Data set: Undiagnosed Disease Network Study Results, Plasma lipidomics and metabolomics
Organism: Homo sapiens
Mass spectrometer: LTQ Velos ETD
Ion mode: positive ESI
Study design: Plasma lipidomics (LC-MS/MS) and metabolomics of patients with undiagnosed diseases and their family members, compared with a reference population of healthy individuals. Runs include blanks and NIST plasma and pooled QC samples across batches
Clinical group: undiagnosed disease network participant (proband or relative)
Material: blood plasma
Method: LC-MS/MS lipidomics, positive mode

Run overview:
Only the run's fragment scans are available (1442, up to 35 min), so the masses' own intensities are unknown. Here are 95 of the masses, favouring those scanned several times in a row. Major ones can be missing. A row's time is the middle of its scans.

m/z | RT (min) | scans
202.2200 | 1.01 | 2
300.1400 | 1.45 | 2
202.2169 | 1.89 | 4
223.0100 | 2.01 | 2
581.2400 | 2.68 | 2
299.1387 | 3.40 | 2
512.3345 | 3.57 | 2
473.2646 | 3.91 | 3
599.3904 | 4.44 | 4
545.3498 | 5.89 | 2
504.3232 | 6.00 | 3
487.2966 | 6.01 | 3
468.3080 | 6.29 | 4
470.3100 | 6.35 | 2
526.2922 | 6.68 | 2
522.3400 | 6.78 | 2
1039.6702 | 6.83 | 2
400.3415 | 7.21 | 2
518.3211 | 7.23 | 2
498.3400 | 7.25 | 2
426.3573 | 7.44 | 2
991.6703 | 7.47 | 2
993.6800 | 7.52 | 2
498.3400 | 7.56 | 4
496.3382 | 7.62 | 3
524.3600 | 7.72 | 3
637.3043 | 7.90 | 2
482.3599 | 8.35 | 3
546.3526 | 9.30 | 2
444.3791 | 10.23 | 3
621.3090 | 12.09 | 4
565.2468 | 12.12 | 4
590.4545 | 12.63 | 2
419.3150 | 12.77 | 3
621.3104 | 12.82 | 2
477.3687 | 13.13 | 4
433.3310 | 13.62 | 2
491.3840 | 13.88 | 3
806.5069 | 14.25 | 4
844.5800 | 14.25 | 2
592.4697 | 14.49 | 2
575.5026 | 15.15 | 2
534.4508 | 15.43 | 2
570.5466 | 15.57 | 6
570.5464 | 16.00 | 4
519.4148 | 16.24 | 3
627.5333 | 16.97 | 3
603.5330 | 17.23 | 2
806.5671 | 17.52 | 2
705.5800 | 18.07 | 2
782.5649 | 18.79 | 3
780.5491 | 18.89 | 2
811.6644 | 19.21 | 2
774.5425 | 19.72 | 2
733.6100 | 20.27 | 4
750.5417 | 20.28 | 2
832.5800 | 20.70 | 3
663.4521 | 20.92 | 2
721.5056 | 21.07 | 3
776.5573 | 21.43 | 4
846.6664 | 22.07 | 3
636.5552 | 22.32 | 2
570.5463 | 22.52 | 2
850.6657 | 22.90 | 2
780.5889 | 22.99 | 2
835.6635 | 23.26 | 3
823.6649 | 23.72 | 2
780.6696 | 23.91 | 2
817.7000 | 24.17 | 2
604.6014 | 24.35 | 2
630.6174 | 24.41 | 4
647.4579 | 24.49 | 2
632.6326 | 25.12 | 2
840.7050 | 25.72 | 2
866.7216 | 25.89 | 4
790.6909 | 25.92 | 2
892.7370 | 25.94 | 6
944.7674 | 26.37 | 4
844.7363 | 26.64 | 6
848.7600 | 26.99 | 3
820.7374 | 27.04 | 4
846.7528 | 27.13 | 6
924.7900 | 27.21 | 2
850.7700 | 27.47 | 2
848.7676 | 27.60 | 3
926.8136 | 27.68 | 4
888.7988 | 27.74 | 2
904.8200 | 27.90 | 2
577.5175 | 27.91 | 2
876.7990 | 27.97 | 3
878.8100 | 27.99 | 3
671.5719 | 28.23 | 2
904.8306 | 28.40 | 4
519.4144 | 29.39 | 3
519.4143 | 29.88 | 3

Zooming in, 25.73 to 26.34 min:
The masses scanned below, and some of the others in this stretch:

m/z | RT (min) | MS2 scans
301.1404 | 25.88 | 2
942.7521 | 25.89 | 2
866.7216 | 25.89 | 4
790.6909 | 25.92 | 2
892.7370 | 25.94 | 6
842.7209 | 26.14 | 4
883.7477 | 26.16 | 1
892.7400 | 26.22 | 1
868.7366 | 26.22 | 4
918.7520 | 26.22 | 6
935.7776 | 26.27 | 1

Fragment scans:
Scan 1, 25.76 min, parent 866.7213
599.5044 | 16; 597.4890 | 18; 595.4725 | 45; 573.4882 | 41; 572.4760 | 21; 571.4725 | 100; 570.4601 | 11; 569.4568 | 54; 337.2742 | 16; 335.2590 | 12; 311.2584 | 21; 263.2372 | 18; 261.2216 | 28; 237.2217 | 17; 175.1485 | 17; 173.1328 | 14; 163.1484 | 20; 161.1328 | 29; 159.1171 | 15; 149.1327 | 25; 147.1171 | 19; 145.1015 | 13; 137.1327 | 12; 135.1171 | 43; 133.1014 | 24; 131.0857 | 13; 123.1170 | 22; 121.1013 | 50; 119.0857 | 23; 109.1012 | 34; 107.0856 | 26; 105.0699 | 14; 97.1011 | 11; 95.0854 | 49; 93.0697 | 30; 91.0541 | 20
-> Fragments: 571.4725 C37H63O4+, 569.4568 C37H61O4+. triacylglycerol; TG 52:7; C55H92O6; [M+NH4]+. Only the total of carbons and double bonds is known.

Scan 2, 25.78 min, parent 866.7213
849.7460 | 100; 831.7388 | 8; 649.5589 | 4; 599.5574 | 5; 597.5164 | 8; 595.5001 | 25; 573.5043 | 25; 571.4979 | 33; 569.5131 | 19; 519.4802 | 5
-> Composition C55H96NO6+; not identified further. A better scan would help confirm this.

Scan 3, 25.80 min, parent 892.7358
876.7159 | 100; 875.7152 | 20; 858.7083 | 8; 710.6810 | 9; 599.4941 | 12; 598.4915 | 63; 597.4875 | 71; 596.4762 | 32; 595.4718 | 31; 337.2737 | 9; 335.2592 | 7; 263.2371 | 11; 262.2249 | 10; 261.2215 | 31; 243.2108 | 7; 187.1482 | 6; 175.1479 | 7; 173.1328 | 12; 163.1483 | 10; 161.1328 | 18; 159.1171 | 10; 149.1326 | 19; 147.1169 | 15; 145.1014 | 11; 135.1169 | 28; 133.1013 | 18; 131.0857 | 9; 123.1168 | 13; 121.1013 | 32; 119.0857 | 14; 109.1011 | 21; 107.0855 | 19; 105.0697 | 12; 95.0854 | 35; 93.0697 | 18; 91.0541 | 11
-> [M+NH4]+ of TG 54:8, C57H94O6 (rule-based lipid annotation).

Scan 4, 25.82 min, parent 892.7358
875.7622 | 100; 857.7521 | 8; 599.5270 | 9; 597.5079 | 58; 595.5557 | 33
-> Tentative composition C57H98NO6+. A better scan would help confirm this. Much of the strong signal is not assigned to this ion.

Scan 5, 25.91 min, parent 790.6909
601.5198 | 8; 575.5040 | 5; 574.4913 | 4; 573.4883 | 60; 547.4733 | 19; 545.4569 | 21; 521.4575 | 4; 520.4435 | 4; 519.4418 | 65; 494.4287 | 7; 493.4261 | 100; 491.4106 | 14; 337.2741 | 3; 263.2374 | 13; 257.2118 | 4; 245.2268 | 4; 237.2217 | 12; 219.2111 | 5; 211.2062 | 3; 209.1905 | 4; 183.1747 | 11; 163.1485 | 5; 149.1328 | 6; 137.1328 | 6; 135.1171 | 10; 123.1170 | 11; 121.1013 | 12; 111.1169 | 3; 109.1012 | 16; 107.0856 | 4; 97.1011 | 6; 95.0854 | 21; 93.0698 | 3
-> Assigned ions: 519.4418 C33H59O4+, 493.4261 C31H57O4+. [M+NH4]+ of TG 46:3, C49H88O6 (rule-based lipid annotation).

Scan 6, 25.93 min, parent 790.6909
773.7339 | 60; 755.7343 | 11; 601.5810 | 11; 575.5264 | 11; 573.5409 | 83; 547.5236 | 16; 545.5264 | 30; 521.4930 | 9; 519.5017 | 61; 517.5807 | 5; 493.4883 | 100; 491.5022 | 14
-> Composition C49H92NO6+; not identified further. A better scan would help confirm this.

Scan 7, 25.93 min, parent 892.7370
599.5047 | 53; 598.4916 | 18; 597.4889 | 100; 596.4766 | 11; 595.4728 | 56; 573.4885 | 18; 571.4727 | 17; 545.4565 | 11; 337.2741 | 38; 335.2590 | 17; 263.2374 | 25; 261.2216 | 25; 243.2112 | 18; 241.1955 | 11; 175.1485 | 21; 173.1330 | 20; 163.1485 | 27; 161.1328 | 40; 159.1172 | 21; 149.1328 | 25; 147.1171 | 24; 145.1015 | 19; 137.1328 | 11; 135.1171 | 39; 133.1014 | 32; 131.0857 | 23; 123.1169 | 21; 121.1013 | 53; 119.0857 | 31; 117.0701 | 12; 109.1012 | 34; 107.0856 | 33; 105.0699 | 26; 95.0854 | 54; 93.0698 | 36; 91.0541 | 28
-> Level 3: TG 54:8 | C57H94O6 | [M+NH4]+. Only the total of carbons and double bonds is known.

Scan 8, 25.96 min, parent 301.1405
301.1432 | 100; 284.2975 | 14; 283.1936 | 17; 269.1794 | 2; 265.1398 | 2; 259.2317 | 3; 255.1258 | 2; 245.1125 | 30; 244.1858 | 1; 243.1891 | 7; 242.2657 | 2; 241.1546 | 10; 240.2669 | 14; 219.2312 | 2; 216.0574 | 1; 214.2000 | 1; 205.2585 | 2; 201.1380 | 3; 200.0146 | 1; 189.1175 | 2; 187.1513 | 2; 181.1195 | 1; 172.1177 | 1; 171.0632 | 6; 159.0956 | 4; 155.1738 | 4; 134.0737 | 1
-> Tentative composition C16H22NaO4+.

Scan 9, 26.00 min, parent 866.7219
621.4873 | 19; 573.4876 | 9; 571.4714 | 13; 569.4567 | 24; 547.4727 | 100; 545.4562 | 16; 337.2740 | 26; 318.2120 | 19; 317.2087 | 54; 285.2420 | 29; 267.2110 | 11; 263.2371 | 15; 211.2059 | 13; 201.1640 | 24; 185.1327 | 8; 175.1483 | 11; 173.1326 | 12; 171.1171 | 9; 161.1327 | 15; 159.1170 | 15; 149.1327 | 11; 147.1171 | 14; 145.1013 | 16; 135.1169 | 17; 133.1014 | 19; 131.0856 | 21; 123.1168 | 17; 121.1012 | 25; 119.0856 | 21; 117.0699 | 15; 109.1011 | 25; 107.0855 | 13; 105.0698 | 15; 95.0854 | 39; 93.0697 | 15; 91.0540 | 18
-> Fragments: 547.4727 C35H63O4+, 95.0854 C7H11+. triacylglycerol; TG 52:7; C55H92O6; [M+NH4]+.

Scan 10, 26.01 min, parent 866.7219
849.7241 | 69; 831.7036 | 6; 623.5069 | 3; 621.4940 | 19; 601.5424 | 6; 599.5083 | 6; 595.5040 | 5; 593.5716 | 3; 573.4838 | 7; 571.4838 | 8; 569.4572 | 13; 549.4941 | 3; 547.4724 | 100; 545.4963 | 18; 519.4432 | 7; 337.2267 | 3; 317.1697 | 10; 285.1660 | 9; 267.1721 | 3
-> Composition C55H96NO6+; not identified further. (p = 0.98) Class: Glycerolipids.

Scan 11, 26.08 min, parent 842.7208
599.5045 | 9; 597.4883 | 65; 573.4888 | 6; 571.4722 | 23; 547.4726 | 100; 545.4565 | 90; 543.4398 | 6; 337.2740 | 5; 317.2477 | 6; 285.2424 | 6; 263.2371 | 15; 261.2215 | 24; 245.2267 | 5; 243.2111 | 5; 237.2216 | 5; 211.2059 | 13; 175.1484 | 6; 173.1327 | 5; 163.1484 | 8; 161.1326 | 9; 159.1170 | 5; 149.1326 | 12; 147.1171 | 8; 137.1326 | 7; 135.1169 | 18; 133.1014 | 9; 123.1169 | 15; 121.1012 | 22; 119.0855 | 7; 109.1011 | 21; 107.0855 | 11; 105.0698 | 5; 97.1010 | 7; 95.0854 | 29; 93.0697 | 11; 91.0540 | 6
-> Fragment formulas: 547.4726 C35H63O4+, 545.4565 C35H61O4+. Level 3: TG 50:5 | C53H92O6 | [M+NH4]+.

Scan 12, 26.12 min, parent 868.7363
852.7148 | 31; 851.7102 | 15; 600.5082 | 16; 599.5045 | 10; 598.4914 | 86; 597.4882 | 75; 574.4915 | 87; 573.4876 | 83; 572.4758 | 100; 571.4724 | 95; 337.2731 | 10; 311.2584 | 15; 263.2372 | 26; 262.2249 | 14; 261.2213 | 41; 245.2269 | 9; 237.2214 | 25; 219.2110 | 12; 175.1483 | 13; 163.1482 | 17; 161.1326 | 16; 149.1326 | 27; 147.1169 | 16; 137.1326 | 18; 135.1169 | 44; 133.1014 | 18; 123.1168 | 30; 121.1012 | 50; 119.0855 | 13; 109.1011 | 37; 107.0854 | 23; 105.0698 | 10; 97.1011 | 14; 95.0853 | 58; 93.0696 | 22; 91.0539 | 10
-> Fragments: 573.4876 C37H65O4+, 571.4724 C37H63O4+. Level 3: TG 52:6 | C55H94O6 | [M+NH4]+.

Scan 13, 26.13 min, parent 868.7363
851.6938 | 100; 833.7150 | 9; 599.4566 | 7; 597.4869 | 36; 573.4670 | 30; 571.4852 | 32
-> Composition C55H98NO6+; not identified further. A better scan would help confirm this.

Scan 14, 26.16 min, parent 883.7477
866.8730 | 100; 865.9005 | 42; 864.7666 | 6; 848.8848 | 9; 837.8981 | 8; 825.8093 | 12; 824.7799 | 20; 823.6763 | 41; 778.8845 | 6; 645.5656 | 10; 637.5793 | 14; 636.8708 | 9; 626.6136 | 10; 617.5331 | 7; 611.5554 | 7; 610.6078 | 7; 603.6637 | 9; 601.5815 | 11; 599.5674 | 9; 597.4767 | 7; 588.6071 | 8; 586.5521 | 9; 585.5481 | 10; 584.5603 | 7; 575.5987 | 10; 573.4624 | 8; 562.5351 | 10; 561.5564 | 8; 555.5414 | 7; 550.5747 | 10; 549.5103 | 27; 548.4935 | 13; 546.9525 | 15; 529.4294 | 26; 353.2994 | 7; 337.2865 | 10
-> Tentative composition C55H99N2O6+. This ion alone may not settle the call.

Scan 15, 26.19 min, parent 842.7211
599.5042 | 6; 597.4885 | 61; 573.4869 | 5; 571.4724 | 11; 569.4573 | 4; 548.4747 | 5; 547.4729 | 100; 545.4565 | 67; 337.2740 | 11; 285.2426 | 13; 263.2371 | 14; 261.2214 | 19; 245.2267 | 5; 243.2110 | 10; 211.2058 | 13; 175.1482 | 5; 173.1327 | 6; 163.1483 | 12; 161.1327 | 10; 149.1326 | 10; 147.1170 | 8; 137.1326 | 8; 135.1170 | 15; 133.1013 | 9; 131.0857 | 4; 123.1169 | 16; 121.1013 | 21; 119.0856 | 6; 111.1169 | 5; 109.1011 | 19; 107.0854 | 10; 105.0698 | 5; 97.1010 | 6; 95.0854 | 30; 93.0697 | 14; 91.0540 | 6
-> Assigned ions: 547.4729 C35H63O4+, 545.4565 C35H61O4+. Level 3: TG 50:5 | C53H92O6 | [M+NH4]+. Only the total of carbons and double bonds is known.

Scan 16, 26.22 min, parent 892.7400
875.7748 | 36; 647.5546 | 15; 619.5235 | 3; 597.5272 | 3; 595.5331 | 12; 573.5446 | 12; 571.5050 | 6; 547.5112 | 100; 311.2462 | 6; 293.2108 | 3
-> Composition C57H98NO6+; not identified further. (p = 0.94) Class: Glycerolipids. A better scan would help confirm this.

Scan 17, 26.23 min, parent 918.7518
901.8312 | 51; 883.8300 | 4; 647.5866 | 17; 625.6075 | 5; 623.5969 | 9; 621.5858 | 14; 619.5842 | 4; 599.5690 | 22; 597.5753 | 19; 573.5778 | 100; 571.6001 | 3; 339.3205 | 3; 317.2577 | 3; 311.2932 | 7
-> Tentative composition C59H100NO6+. A better scan would help confirm this.

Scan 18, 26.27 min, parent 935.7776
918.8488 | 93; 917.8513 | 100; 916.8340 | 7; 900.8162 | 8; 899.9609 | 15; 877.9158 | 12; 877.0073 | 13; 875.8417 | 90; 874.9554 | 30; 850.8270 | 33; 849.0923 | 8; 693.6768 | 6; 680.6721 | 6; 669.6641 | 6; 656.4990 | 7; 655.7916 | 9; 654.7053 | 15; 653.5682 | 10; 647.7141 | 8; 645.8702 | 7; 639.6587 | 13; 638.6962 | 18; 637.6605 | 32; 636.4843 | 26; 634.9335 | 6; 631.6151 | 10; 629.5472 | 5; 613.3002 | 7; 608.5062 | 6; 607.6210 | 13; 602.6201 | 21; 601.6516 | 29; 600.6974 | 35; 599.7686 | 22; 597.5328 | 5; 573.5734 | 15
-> Tentative composition C59H103N2O6+. This ion alone may not settle the call.

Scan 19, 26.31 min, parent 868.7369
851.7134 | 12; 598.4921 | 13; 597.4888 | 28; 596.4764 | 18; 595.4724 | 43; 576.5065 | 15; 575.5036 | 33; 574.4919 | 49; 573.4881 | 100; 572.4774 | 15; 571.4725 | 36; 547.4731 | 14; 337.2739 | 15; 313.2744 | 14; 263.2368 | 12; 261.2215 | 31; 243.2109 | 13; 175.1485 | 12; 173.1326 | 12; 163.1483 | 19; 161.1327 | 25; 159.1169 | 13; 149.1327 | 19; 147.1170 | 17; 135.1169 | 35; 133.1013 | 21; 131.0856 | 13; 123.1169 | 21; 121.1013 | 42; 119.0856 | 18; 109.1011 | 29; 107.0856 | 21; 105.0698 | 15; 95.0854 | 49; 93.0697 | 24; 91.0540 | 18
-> Fragment formulas: 595.4724 C39H63O4+, 573.4881 C37H65O4+, 571.4725 C37H63O4+, 135.1169 C10H15+, 121.1013 C9H13+, 95.0854 C7H11+. Level 3: TG 52:6 | C55H94O6 | [M+NH4]+.

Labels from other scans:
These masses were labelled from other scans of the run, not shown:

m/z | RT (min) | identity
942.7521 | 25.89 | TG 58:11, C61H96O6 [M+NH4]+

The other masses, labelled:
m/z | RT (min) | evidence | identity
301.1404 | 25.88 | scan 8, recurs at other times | tentatively C16H22NaO4+ (perhaps background, or a peak's tail)
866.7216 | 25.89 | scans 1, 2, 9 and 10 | TG 52:7, C55H92O6 [M+NH4]+
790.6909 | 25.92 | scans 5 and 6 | TG 46:3, C49H88O6 [M+NH4]+
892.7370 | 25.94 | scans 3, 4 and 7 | TG 54:8, C57H94O6 [M+NH4]+
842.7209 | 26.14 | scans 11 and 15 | TG 50:5, C53H92O6 [M+NH4]+
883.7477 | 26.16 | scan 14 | tentatively C55H99N2O6+
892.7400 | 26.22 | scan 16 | probably C57H98NO6+
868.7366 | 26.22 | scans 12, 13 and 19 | TG 52:6, C55H94O6 [M+NH4]+
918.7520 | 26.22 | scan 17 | tentatively C59H100NO6+
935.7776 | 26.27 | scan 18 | tentatively C59H103N2O6+